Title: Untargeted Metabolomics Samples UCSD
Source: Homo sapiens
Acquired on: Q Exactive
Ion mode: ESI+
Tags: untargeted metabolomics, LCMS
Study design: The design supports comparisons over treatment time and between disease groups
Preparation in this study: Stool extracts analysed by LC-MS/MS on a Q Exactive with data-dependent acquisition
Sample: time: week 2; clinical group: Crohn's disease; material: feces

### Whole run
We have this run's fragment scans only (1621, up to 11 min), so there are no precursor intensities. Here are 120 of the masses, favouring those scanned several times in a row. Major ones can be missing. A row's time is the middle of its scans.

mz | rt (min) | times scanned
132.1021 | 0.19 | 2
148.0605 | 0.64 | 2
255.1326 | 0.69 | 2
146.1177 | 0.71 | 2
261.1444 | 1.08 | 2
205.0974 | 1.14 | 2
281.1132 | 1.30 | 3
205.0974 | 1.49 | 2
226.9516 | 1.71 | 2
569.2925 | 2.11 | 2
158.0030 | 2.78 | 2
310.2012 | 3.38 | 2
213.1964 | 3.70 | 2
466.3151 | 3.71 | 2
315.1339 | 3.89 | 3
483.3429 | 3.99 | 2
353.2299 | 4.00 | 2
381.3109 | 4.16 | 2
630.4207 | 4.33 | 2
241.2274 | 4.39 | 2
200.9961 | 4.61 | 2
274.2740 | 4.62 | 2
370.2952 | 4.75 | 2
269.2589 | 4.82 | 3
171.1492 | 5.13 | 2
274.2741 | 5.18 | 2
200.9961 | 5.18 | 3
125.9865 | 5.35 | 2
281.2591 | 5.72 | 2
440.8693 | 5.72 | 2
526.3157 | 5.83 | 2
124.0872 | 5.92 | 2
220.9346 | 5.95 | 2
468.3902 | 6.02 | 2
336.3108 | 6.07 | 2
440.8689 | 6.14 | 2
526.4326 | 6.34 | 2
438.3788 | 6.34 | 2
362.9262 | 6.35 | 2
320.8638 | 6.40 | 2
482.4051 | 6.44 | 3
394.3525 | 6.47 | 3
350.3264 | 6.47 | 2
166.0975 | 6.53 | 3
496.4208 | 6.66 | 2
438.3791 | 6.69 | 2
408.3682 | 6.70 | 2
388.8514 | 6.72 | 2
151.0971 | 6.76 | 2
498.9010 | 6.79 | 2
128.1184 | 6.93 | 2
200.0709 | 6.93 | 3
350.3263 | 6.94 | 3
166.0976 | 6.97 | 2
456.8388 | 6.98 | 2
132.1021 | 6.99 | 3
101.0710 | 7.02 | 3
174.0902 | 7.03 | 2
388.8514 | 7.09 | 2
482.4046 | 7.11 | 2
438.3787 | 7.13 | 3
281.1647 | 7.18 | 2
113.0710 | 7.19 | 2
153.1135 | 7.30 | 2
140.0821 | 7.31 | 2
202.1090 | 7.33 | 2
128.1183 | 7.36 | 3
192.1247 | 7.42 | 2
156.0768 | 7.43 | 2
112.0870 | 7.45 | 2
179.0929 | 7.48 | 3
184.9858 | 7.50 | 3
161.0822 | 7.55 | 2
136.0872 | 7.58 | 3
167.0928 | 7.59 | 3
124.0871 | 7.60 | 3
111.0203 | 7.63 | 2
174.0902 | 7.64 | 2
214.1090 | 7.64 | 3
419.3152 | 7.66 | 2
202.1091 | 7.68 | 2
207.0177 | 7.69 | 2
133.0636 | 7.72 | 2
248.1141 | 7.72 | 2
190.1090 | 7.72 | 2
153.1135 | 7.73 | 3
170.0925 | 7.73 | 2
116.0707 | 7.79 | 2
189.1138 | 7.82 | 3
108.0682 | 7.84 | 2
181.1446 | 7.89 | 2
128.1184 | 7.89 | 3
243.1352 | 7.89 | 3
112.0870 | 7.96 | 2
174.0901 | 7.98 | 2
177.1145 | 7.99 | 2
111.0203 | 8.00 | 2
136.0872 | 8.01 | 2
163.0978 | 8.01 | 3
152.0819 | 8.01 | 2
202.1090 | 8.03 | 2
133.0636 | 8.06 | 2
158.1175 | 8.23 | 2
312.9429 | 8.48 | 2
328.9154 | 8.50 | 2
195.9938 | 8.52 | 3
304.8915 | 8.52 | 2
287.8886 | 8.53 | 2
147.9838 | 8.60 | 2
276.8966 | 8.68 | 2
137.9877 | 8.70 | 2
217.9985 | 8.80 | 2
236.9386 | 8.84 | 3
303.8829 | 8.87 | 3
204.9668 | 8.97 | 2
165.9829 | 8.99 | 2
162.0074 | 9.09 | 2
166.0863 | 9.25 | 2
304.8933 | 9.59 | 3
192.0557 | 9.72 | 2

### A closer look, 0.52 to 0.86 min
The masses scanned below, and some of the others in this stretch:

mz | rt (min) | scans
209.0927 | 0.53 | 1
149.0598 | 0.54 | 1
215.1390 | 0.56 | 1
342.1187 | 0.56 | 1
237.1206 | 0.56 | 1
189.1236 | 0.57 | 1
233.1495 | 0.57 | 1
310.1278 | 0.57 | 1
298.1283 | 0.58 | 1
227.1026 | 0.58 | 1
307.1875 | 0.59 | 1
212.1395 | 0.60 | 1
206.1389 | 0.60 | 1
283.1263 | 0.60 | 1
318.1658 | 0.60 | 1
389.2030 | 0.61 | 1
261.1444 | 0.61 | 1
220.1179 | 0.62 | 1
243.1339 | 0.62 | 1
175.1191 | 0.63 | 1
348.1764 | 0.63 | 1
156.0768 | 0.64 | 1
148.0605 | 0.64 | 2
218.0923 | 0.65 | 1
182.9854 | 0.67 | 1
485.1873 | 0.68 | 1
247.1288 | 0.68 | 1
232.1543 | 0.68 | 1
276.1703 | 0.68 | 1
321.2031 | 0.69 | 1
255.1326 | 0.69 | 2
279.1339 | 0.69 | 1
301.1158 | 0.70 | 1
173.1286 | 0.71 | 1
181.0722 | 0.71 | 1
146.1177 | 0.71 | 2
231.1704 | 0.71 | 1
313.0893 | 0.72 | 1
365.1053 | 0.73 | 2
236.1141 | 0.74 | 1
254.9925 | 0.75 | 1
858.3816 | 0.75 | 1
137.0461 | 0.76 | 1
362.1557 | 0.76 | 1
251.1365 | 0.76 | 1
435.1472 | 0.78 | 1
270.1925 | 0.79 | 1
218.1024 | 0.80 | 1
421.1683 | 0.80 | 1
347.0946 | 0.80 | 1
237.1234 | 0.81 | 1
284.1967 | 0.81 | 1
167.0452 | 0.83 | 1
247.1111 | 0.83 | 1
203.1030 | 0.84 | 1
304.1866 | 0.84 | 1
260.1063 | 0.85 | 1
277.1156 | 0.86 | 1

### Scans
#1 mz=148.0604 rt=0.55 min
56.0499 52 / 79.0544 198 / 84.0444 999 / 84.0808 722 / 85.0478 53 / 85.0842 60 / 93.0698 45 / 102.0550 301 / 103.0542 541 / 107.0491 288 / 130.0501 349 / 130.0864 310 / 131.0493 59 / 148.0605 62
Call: Best structure, with high confidence: glutamic acid, NC(CCC(=O)O)C(=O)O (C5H9NO4, [M+H]+).

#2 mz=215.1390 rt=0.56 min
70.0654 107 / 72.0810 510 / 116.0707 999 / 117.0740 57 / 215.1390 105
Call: [M+H]+, C10H18N2O3, CC(C)C(N)C(=O)N1CCCC1C(=O)O, Valylproline [level 2].
Annotated peaks:
70.0654: C4H8N+ pyrrolinium (proline/pyrrolidine immonium)
72.0810: C4H10N+ valine immonium
116.0707: C5H10NO2+ (*N1CCCC1C(=O)O)
215.1390: C10H19N2O3+ precursor

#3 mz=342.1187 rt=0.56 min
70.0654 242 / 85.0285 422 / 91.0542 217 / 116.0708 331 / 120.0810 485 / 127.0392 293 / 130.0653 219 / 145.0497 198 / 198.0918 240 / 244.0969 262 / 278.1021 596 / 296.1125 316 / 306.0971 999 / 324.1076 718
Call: Ion C15H20NO8+, likely [M+H]+ of C15H19NO8; structure open. Class: Carboxylic acids and derivatives.
Annotated peaks:
70.0654: C4H8N+
85.0285: C4H5O2+
91.0542: C7H7+
116.0708: C5H10NO2+
120.0810: C8H10N+
127.0392: C6H7O3+
130.0653: C9H8N+
145.0497: C6H9O4+ (loss of C9H11NO4)
198.0918: C13H12NO+
244.0969: C14H14NO3+
278.1021: C14H16NO5+ (loss of CH2O2 + H2O)
296.1125: C14H18NO6+ (loss of CH2O2)
306.0971: C15H16NO6+ (loss of 2 H2O)
324.1076: C15H18NO7+ (loss of H2O)
Structure candidates for C15H19NO8 [M+H]+, most likely first:
O=C(O)C(Cc1ccccc1)NC(=O)C1OC(O)C(O)C(O)C1O (in silico): 0.15
O=C(O)C(Cc1ccccc1)NCC(=O)C(O)C(O)C(O)C(=O)O: 0.05
something else: 0.80

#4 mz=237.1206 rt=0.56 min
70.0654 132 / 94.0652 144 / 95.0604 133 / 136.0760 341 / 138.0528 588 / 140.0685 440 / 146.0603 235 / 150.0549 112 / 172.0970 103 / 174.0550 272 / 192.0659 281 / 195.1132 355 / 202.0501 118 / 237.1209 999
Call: Elutes with scan 2, and the two masses fit one molecule, C10H18N2O3, as [M+H]+ there and [M+Na]+ here. Likely Valylproline, CC(C)C(N)C(=O)N1CCCC1C(=O)O or a close isomer (C10H18N2O3, [M+Na]+). Class: Carboxylic acids and derivatives. Another ion of the same compound would help confirm this.
Annotated peaks:
70.0654: C4H8N+ (loss of C6H10NNaO3)
94.0652: C6H8N+ (loss of C4H10NNaO3)
95.0604: C5H7N2+ (loss of C5H11NaO3)
136.0760: C8H10NO+
138.0528: C5H9NNaO2+ (loss of C5H9NO)
140.0685: C5H11NNaO2+ (loss of C5H7NO)
146.0603: C9H8NO+
150.0549: C8H8NO2+
172.0970: C8H14NO3+ (loss of C2H4NNa)
195.1132: C10H15N2O2+
237.1209: C10H18N2NaO3+ precursor

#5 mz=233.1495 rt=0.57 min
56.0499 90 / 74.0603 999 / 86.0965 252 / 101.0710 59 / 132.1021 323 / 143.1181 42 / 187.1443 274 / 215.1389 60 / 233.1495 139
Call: Ion C10H21N2O4+, likely [M+H]+ of C10H20N2O4; structure open. Class: Carboxylic acids and derivatives.
Annotated peaks:
56.0499: C3H6N+ (loss of C7H15NO4)
74.0603: C3H8NO+ (loss of C7H13NO3)
86.0965: C5H12N+ (loss of C5H9NO4)
101.0710: C4H9N2O+ (loss of C6H12O3)
132.1021: C6H14NO2+ (loss of C4H7NO2)
143.1181: C7H15N2O+ (loss of C3H6O3)
187.1443: C9H19N2O2+ (loss of CH2O2)
215.1389: C10H19N2O3+ (loss of H2O)
233.1495: C10H21N2O4+ precursor

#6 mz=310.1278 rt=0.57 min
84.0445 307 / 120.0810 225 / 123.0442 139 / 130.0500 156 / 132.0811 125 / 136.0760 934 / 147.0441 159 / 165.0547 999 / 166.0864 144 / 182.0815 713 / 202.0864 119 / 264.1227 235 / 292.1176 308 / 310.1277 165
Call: Level 3: related to the [M+H]+ ion of alpha-Glutamyl-Tyrosine, NC(CCC(=O)O)C(=O)NC(Cc1ccc(O)cc1)C(=O)O, with +CH -N (-0.9952 Da). (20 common, 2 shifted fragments) Ion C15H20NO6+, neutral C15H19NO6. The link is tentative.
Annotated peaks:
84.0445: C4H6NO+
120.0810: C8H10N+ (loss of C7H10O6)
123.0442: C7H7O2+ (loss of C8H13NO4)
130.0500: C5H8NO3+ (loss of C10H12O3)
136.0760: C8H10NO+ (loss of C7H10O5)
147.0441: C9H7O2+ (loss of C6H13NO4)
165.0547: C9H9O3+ (loss of C6H11NO3)
166.0864: C9H12NO2+ (loss of C6H8O4)
182.0815: C9H12NO3+ (loss of C6H8O3)
202.0864: C12H12NO2+ (loss of C3H8O4)
292.1176: C15H18NO5+ (loss of H2O)
310.1277: C15H20NO6+ precursor

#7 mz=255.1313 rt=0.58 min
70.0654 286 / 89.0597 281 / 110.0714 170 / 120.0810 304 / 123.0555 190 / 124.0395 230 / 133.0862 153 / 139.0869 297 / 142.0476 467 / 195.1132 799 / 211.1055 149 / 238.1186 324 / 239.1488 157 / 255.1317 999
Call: Ion C10H20N2NaO4+, likely [M+Na]+ of C10H20N2O4; structure open. Class: Carboxylic acids and derivatives. This scan alone may not settle the call.
Annotated peaks:
70.0654: C4H8N+ (loss of C6H12NNaO4)
89.0597: C4H9O2+ (loss of C6H11N2NaO2)
120.0810: C8H10N+
123.0555: C6H7N2O+
124.0395: C6H6NO2+
133.0862: C6H13O3+ (loss of C4H7N2NaO)
139.0869: C7H11N2O+
142.0476: C4H9NNaO3+ (loss of C6H11NO)
195.1132: C10H15N2O2+
211.1055: C8H16N2NaO3+ (loss of C2H4O)
255.1317: C10H20N2NaO4+ precursor

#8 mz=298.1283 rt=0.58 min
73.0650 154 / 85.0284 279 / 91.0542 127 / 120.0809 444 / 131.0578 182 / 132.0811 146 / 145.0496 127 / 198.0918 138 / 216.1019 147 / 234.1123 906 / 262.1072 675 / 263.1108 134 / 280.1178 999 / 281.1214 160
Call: Ion C14H20NO6+, likely [M+H]+ of C14H19NO6; structure open. Class: Carboxylic acids and derivatives.
Annotated peaks:
73.0650: C4H9O+
85.0284: C4H5O2+
91.0542: C7H7+
120.0809: C8H10N+ (loss of C6H10O6)
132.0811: C9H10N+ (loss of C5H10O6)
145.0496: C6H9O4+ (loss of C8H11NO2)
198.0918: C13H12NO+
216.1019: C13H14NO2+
234.1123: C13H16NO3+ (loss of CH2O2 + H2O)
262.1072: C14H16NO4+ (loss of 2 H2O)
280.1178: C14H18NO5+ (loss of H2O)
Structure candidates for C14H19NO6 [M+H]+, most likely first:
O=C(O)C(Cc1ccccc1)NCC1(O)OCC(O)C1O: 0.24
O=C(O)C(Cc1ccccc1)NCC(=O)C(O)C(O)CO: 0.19
something else: 0.57

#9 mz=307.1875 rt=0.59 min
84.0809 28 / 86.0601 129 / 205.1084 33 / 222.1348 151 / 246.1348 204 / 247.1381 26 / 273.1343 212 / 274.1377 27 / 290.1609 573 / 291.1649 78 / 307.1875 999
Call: Precursor loses NH3 to 290.1609. Fragments with one fitting formula: 86.0601 C4H8NO+. No confident formula. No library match.

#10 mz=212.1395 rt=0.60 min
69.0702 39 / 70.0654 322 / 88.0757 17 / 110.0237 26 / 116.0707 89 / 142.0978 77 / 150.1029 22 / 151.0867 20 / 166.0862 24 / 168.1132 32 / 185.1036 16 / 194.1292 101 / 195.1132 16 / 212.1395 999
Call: Ion formula C10H18N3O2+; adduct and structure open.
Annotated peaks:
69.0702: C5H9+ (loss of C5H9N3O2)
70.0654: C4H8N+ (loss of C6H10N2O2)
88.0757: C4H10NO+ (loss of C6H8N2O)
110.0237: C5H4NO2+ (loss of C5H14N2)
116.0707: C5H10NO2+ (loss of C5H8N2)
142.0978: C6H12N3O+ (loss of C4H6O)
150.1029: C8H12N3+ (loss of C2H6O2)
151.0867: C8H11N2O+ (loss of C2H7NO)
166.0862: C9H12NO2+ (loss of CH6N2)
168.1132: C8H14N3O+ (loss of C2H4O)
194.1292: C10H16N3O+ (loss of H2O)
195.1132: C10H15N2O2+ (loss of NH3)
212.1395: C10H18N3O2+ precursor

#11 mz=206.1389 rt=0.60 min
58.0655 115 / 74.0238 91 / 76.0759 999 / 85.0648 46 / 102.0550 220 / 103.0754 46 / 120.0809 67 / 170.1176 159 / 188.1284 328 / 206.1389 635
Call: Dexpanthenol, C9H19NO4, [M+H]+, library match (level 2). SMILES O=C(NCCCO)C(O)C(C)(C)CO. (Lipids and lipid-like molecules / Fatty Acyls).
Annotated peaks:
58.0655: C3H8N+ (loss of C6H12O4)
74.0238: C2H4NO2+ (loss of C7H16O2)
76.0759: C3H10NO+ (loss of C6H10O3)
85.0648: C5H9O+ (loss of C4H11NO3)
102.0550: C4H8NO2+ (*C(=O)NCCCO)
103.0754: C5H11O2+ (*C(O)C(C)(C)CO)
170.1176: C9H16NO2+ (loss of 2 H2O)
188.1284: C9H18NO3+ (loss of H2O)
206.1389: C9H20NO4+ precursor

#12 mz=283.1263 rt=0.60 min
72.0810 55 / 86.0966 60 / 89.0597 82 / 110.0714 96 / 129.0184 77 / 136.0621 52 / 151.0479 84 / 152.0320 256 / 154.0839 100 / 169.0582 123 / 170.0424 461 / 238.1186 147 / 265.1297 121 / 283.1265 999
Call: Best ion formula, uncertain: C11H20N2NaO5+.
Annotated peaks:
72.0810: C4H10N+
86.0966: C5H12N+ (loss of C6H8NNaO5)
89.0597: C4H9O2+ (loss of C7H11N2NaO3)
129.0184: C5H5O4+ (loss of C6H15N2NaO)
151.0479: C5H8N2NaO2+ (loss of C6H12O3)
152.0320: C5H7NNaO3+ (loss of C6H13NO2)
154.0839: C6H13NNaO2+ (loss of C5H7NO3)
169.0582: C5H10N2NaO3+ (loss of C6H10O2)
170.0424: C5H9NNaO4+ (loss of C6H11NO)
283.1265: C11H20N2NaO5+ precursor

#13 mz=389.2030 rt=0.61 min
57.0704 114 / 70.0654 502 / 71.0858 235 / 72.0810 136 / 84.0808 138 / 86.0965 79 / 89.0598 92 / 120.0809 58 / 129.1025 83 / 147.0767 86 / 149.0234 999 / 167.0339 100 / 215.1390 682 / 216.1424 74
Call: Ion C16H29N4O7+, likely [M+H]+ of C16H28N4O7; structure open.
Annotated peaks:
57.0704: C4H9+
70.0654: C4H8N+
71.0858: C5H11+
72.0810: C4H10N+
84.0808: C5H10N+
86.0965: C5H12N+
89.0598: C4H9O2+
120.0809: C8H10N+
129.1025: C6H13N2O+
147.0767: C5H11N2O3+
149.0234: C8H5O3+
167.0339: C8H7O4+
215.1390: C10H19N2O3+ (loss of C6H10N2O4)
Structure candidates for C16H28N4O7 [M+H]+, most likely first:
CC(C)C(NC(=O)C1CCCN1C(=O)C(CO)NC(=O)C(N)CO)C(=O)O (in silico): 0.17
CC(C)C(NC(=O)C1CCCN1)C(=O)NC(CO)C(=O)NC(CO)C(=O)O (in silico): 0.03
something else: 0.80

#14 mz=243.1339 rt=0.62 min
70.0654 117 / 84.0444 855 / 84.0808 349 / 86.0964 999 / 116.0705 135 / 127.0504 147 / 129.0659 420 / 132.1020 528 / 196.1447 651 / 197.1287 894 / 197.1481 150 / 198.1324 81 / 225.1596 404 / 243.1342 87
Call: Ion formula C11H19N2O4+; adduct and structure open. Class: Carboxylic acids and derivatives.
Annotated peaks:
70.0654: C4H8N+ (loss of C7H11NO4)
84.0444: C4H6NO+ (loss of C7H13NO3)
84.0808: C5H10N+ (loss of C6H9NO4)
86.0964: C5H12N+ (loss of C6H7NO4)
116.0705: C5H10NO2+ (loss of C6H9NO2)
127.0504: C5H7N2O2+ (loss of C6H12O2)
129.0659: C5H9N2O2+ (loss of C6H10O2)
132.1020: C6H14NO2+ (loss of C5H5NO2)
197.1287: C10H17N2O2+ (loss of CH2O2)
243.1342: C11H19N2O4+ precursor

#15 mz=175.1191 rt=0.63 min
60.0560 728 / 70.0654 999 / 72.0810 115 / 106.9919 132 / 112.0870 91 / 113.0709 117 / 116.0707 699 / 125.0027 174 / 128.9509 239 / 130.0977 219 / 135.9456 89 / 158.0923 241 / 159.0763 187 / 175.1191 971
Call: [M+H]+ of C6H14N4O2. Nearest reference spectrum Arginine, N=C(N)NCCCC(N)C(=O)O; the fit is partial, so an isomer is as likely. Compound class: Organic acids and derivatives > Carboxylic acids and derivatives.
Annotated peaks:
70.0654: C4H8N+ (loss of C2H7N3O2)
72.0810: C4H10N+ (loss of C2H5N3O2)
112.0870: C5H10N3+ (loss of CH5NO2)
113.0709: C5H9N2O+ (loss of CH6N2O)
116.0707: C5H10NO2+ (loss of CH5N3)
130.0977: C5H12N3O+ (loss of CH3NO)
158.0923: C6H12N3O2+ (loss of NH3)
175.1191: C6H15N4O2+ precursor

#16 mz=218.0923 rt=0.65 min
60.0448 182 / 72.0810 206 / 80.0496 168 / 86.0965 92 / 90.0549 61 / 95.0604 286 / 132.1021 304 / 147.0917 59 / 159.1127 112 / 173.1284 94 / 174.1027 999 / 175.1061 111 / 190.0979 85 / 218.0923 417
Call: Best ion formula, uncertain: C11H12N3O2+.
Annotated peaks:
60.0448: C2H6NO+ (loss of C9H6N2O)
80.0496: C5H6N+ (loss of C6H6N2O2)
90.0549: C3H8NO2+ (loss of C8H4N2)
95.0604: C5H7N2+ (loss of C6H5NO2)
147.0917: C9H11N2+ (loss of C2HNO2)
174.1027: C10H12N3+ (loss of CO2)
190.0979: C10H12N3O+ (loss of CO)
218.0923: C11H12N3O2+ precursor

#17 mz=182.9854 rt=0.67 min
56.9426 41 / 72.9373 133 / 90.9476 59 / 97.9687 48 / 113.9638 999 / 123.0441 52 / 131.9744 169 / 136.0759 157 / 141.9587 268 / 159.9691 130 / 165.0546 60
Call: Reads as inorganic or metal-containing ion.

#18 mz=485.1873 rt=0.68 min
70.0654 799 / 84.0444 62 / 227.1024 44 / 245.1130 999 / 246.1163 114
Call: Ion formula C20H29N4O10+; adduct and structure open.
Annotated peaks:
70.0654: C4H8N+
84.0444: C4H6NO+
227.1024: C10H15N2O4+
245.1130: C10H17N2O5+

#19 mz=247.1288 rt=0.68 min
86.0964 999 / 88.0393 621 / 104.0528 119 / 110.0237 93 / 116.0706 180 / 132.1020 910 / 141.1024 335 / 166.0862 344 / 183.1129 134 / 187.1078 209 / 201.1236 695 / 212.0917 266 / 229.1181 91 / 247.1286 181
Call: Ion C10H19N2O5+, likely [M+H]+ of C10H18N2O5; structure open. Class: Carboxylic acids and derivatives.
Annotated peaks:
86.0964: C5H12N+ (loss of C5H7NO5)
88.0393: C3H6NO2+ (loss of C7H13NO3)
110.0237: C5H4NO2+
116.0706: C5H10NO2+ (loss of C5H9NO3)
132.1020: C6H14NO2+ (loss of C4H5NO3)
141.1024: C7H13N2O+ (loss of C3H6O4)
166.0862: C9H12NO2+
183.1129: C9H15N2O2+ (loss of CH2O2 + H2O)
187.1078: C8H15N2O3+ (loss of C2H4O2)
201.1236: C9H17N2O3+ (loss of CH2O2)
212.0917: C10H14NO4+ (loss of H2O + NH3)
229.1181: C10H17N2O4+ (loss of H2O)
247.1286: C10H19N2O5+ precursor

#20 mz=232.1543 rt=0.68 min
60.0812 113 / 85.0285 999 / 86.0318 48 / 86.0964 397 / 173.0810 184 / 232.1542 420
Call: Lipid: CAR 4:0 (C11H21NO4, [M+H]+).
Annotated peaks:
60.0812: C3H10N+ (loss of C8H12O4)
85.0285: C4H5O2+ (loss of C7H17NO2)
86.0964: C5H12N+ (loss of C6H10O4)
173.0810: C8H13O4+ (loss of C3H9N)
232.1542: C11H22NO4+ precursor

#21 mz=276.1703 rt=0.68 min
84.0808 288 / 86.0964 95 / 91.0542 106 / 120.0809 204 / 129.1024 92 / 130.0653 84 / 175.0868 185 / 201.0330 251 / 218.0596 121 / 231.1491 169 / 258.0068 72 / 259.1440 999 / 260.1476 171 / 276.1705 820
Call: Ion formula C15H22N3O2+; adduct and structure open. Class: Carboxylic acids and derivatives.
Annotated peaks:
84.0808: C5H10N+ (loss of C10H12N2O2)
86.0964: C5H12N+ (loss of C10H10N2O2)
91.0542: C7H7+ (loss of C8H15N3O2)
120.0809: C8H10N+ (loss of C7H12N2O2)
129.1024: C6H13N2O+ (loss of C9H9NO)
130.0653: C9H8N+ (loss of C6H14N2O2)
175.0868: C10H11N2O+ (loss of C5H11NO)
231.1491: C14H19N2O+ (loss of CH3NO)
259.1440: C15H19N2O2+ (loss of NH3)
276.1705: C15H22N3O2+ precursor
Structure candidates for C15H21N3O2 [M+H]+, most likely first:
3-(4-aminobutyl)-6-benzylpiperazine-2,5-dione, NCCCCC1NC(=O)C(Cc2ccccc2)NC1=O: 0.41
something else: 0.59

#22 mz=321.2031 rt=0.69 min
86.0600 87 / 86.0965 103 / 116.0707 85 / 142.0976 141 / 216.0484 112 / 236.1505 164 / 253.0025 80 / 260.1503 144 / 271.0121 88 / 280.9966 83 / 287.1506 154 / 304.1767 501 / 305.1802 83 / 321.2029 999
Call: Precursor loses NH3 to 304.1767. Fragments with one fitting formula: 142.0976 C6H12N3O+, 116.0707 C5H10NO2+, 86.0965 C5H12N+, 86.0600 C4H8NO+. Candidate ion formulas, none certain: C15H25N6O2+, score 0.43; C15H33N2OS2+, score 0.35. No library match.

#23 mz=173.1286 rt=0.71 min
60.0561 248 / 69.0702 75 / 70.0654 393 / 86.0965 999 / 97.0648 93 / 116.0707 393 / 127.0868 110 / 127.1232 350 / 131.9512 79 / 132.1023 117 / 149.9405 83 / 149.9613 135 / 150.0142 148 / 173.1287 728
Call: Ion C8H17N2O2+, likely [M+H]+ of C8H16N2O2; structure open. Class: Carboxylic acids and derivatives.
Annotated peaks:
69.0702: C5H9+ (loss of C3H8N2O2)
70.0654: C4H8N+ (loss of C4H9NO2)
86.0965: C5H12N+ (loss of C3H5NO2)
97.0648: C6H9O+ (loss of C2H8N2O)
116.0707: C5H10NO2+ (loss of C3H7N)
127.0868: C6H11N2O+ (loss of C2H6O)
127.1232: C7H15N2+ (loss of CH2O2)
132.1023: C6H14NO2+ (loss of C2H3N)
173.1287: C8H17N2O2+ precursor

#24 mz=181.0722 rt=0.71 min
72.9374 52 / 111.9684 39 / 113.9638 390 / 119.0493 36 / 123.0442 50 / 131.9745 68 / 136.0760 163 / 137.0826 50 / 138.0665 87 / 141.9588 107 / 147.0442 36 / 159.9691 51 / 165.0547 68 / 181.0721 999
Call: Ion formula C7H9N4O2+; adduct and structure open.

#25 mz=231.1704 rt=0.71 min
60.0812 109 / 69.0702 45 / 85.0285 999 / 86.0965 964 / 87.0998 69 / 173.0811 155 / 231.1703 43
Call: Ion C11H23N2O3+, likely [M+H]+ of C11H22N2O3; structure open. Class: Carboxylic acids and derivatives.
Annotated peaks:
60.0812: C3H10N+ (loss of C8H13NO3)
69.0702: C5H9+ (loss of C6H14N2O3)
85.0285: C4H5O2+ (loss of C7H18N2O)
86.0965: C5H12N+ (loss of C6H11NO3)
231.1703: C11H23N2O3+ precursor
Structure candidates for C11H22N2O3 [M+H]+, most likely first:
H-Ile-Val-OH, CCC(C)C(N)C(=O)NC(C(=O)O)C(C)C: 0.11
Leucylvaline, CC(C)CC(N)C(=O)NC(C(=O)O)C(C)C: 0.05
something else: 0.84

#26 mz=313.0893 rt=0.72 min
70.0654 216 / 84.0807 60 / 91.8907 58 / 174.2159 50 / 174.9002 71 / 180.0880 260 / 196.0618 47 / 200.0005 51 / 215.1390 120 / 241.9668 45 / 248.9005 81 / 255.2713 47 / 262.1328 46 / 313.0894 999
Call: Fragments with one fitting formula: 84.0807 C5H10N+, 70.0654 C4H8N+. No confident formula. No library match.

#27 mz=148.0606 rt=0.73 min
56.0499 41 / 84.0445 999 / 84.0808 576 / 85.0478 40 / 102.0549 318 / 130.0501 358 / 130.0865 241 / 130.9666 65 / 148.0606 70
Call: Likely glutamic acid, NC(CCC(=O)O)C(=O)O or a close isomer (C5H9NO4, [M+H]+). Class: Carboxylic acids and derivatives.
Annotated peaks:
56.0499: C3H6N+ (loss of C2H4O4)
84.0445: C4H6NO+ (loss of CH2O2 + H2O)
102.0549: C4H8NO2+ (loss of CH2O2)
130.0501: C5H8NO3+ (loss of H2O)
148.0606: C5H10NO4+ precursor
Structure candidates for C5H9NO4 [M+H]+, most likely first:
glutamic acid, NC(CCC(=O)O)C(=O)O: 0.49
something else: 0.51

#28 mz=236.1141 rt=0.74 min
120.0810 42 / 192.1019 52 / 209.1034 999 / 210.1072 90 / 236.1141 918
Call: Ion C10H14N5O2+, likely [M+H]+ of C10H13N5O2; structure open. This scan alone may not settle the call.
Annotated peaks:
120.0810: C8H10N+ (loss of C2H4N4O2)
209.1034: C9H13N4O2+ (loss of HCN)
236.1141: C10H14N5O2+ precursor

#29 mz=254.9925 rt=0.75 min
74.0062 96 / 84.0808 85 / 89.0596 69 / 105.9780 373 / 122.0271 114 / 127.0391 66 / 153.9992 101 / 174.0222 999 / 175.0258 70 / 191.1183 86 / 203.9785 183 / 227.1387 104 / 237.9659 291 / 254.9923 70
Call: Ion C6H11N2O3S3+, likely [M+H]+ of C6H10N2O3S3; structure open.
Annotated peaks:
74.0062: C2H4NS+ (loss of C4H7NO3S2)
84.0808: C5H10N+ (loss of CHNO3S3)
89.0596: C4H9O2+ (loss of C2H2N2OS3)
105.9780: C2H4NS2+ (loss of C4H7NO3S)
122.0271: C3H8NO2S+ (loss of C3H3NOS2)
127.0391: C6H7O3+ (loss of H4N2S3)
153.9992: C3H8NO2S2+ (loss of C3H3NOS)
174.0222: C6H8NO3S+ (loss of H3NS2)
203.9785: C6H6NO3S2+
237.9659: C6H8NO3S3+ (loss of NH3)
254.9923: C6H11N2O3S3+ precursor
Structure candidates for C6H10N2O3S3 [M+H]+, most likely first:
NC1CSSSCC(C(=O)O)NC1=O (in silico): 0.11
something else: 0.89

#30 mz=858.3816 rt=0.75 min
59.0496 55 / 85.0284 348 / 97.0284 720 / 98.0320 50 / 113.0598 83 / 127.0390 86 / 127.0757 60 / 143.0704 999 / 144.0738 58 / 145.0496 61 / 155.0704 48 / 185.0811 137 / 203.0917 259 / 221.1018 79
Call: Best ion formula, uncertain: C33H64NO24+.
Annotated peaks:
59.0496: C3H7O+
85.0284: C4H5O2+
97.0284: C5H5O2+
113.0598: C6H9O2+
127.0390: C6H7O3+
127.0757: C7H11O2+
143.0704: C7H11O3+
145.0496: C6H9O4+
155.0704: C8H11O3+
185.0811: C9H13O4+
203.0917: C9H15O5+
221.1018: C9H17O6+

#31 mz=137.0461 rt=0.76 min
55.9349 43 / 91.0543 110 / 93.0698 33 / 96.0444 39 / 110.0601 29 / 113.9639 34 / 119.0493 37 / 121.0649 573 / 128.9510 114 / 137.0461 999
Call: Best ion formula, uncertain: C5H5N4O+.

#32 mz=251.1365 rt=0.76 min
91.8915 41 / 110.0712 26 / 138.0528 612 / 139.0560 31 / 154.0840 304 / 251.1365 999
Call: Ion C11H20N2NaO3+, likely [M+Na]+ of C11H20N2O3; structure open. Class: Carboxylic acids and derivatives. This scan alone may not settle the call.
Annotated peaks:
138.0528: C5H9NNaO2+ (loss of C6H11NO)
154.0840: C6H13NNaO2+ (loss of C5H7NO)
251.1365: C11H20N2NaO3+ precursor
Structure candidates for C11H20N2O3 [M+Na]+, most likely first:
Leucylproline, CC(C)CC(N)C(=O)N1CCCC1C(=O)O: 0.12
Pro-ile, CCC(C)C(NC(=O)C1CCCN1)C(=O)O: 0.04
H-Ile-Pro-OH, CCC(C)C(N)C(=O)N1CCCC1C(=O)O: 0.04
something else: 0.80

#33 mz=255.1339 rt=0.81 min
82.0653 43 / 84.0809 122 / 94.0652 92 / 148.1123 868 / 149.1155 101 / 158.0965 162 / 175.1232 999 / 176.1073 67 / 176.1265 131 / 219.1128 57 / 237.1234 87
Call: Tentatively pyrraline, NC(CCCCn1c(C=O)ccc1CO)C(=O)O (C12H18N2O4, [M+H]+). Class: Carboxylic acids and derivatives.
Annotated peaks:
82.0653: C5H8N+ (loss of C7H11NO4)
84.0809: C5H10N+ (loss of C7H9NO4)
94.0652: C6H8N+ (loss of C6H11NO4)
148.1123: C10H14N+ (loss of C2H5NO4)
158.0965: C11H12N+
175.1232: C11H15N2+ (loss of CH4O4)
176.1073: C11H14NO+ (loss of CH5NO3)
219.1128: C12H15N2O2+ (loss of 2 H2O)
237.1234: C12H17N2O3+ (loss of H2O)
Structure candidates for C12H18N2O4 [M+H]+, most likely first:
pyrraline, NC(CCCCn1c(C=O)ccc1CO)C(=O)O: 0.69
NC(CCCCc1cc(CO)[nH]c1C=O)C(=O)O: 0.04
something else: 0.27

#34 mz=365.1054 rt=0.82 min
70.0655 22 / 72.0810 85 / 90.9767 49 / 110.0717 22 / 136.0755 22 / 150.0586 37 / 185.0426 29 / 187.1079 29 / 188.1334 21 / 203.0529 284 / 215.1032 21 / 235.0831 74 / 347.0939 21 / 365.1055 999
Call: Ion C12H22NaO11+, likely [M+Na]+ of C12H22O11; structure open. Class: Organooxygen compounds.
Annotated peaks:
185.0426: C6H10NaO5+ (loss of C6H12O6)
203.0529: C6H12NaO6+ (loss of C6H10O5)
365.1055: C12H22NaO11+ precursor

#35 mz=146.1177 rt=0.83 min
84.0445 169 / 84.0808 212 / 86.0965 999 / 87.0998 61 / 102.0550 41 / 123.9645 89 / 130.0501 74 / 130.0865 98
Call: Ion formula C7H16NO2+; adduct and structure open. Class: Carboxylic acids and derivatives.
Annotated peaks:
84.0445: C4H6NO+
84.0808: C5H10N+ (loss of C2H6O2)
86.0965: C5H12N+ (loss of C2H4O2)
102.0550: C4H8NO2+ (loss of C3H8)
130.0865: C6H12NO2+ (loss of CH4)

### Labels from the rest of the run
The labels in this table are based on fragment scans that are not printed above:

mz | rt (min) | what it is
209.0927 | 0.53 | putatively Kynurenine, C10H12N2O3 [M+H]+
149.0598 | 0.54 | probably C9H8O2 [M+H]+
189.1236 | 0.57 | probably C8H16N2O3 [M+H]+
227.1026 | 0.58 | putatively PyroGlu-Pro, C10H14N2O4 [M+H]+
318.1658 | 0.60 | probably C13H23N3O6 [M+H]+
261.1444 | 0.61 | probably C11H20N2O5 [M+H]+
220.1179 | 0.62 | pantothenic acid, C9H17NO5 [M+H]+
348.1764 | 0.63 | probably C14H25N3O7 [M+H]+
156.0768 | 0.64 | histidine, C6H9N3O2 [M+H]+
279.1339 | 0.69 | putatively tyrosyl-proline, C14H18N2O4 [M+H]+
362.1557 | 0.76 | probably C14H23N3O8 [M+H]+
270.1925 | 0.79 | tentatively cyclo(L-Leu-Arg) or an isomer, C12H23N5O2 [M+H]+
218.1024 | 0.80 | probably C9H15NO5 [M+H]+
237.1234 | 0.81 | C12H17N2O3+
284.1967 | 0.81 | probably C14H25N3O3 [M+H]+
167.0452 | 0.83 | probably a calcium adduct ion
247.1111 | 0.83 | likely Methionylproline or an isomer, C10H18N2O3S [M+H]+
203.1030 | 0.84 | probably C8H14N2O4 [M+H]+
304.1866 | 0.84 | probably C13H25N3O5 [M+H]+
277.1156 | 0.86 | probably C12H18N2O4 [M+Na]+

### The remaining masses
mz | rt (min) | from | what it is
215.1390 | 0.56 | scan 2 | putatively Valylproline, C10H18N2O3 [M+H]+
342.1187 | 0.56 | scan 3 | probably C15H19NO8 [M+H]+
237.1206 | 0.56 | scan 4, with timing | probably [M+Na]+ of the molecule that gives 215.1390 (putatively Valylproline)
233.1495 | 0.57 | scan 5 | probably C10H20N2O4 [M+H]+
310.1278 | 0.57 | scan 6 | probably C15H19NO6 [M+H]+
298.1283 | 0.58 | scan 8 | probably C14H19NO6 [M+H]+
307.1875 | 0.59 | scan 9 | no label
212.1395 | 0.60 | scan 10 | C10H18N3O2+
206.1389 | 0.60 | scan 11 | putatively Dexpanthenol, C9H19NO4 [M+H]+
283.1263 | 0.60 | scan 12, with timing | probably [M+Na]+ of the molecule that gives 261.1444 (C11H20N2O5)
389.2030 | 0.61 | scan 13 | probably C16H28N4O7 [M+H]+
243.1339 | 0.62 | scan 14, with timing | probably [M+H-H2O]+ of the molecule that gives 261.1444 (C11H20N2O5)
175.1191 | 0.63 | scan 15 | tentatively Arginine or an isomer, C6H14N4O2 [M+H]+
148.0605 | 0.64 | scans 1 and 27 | likely glutamic acid, C5H9NO4 [M+H]+
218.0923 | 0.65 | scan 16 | tentatively C11H12N3O2+
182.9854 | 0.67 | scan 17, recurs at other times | probably an inorganic or metal-containing ion (perhaps background, or a peak's tail)
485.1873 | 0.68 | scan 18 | C20H29N4O10+
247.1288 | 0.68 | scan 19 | probably C10H18N2O5 [M+H]+
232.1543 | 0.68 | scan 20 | CAR 4:0, C11H21NO4 [M+H]+
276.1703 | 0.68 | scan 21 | C15H22N3O2+
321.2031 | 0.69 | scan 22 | no label
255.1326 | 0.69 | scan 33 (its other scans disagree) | tentatively pyrraline, C12H18N2O4 [M+H]+
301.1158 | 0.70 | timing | probably [M+Na]+ of the molecule that gives 279.1339 (putatively tyrosyl-proline)
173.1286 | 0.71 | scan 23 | probably C8H16N2O2 [M+H]+
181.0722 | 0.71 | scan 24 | probably C7H9N4O2+
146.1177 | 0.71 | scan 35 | C7H16NO2+
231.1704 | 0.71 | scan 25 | probably C11H22N2O3 [M+H]+
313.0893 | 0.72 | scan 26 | no label
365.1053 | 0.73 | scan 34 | probably C12H22O11 [M+Na]+
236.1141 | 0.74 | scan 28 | probably C10H13N5O2 [M+H]+
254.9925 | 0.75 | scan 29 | probably C6H10N2O3S3 [M+H]+
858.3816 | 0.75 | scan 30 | tentatively C33H64NO24+
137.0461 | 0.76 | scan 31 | tentatively C5H5N4O+
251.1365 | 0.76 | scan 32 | probably C11H20N2O3 [M+Na]+
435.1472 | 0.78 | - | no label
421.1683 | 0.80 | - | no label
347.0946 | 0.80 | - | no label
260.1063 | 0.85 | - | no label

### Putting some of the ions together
- At 0.56 min, 2 masses probably come from one molecule, putatively Valylproline (C10H18N2O3): 215.1390 [M+H]+ and 237.1206 [M+Na]+.
- At 0.61 min, 3 masses probably come from one molecule, C11H20N2O5: 261.1444 [M+H]+, 283.1263 [M+Na]+ and 243.1339 [M+H-H2O]+.
- At 0.69 min, 2 masses probably come from one molecule, putatively tyrosyl-proline (C14H18N2O4): 279.1339 [M+H]+ and 301.1158 [M+Na]+.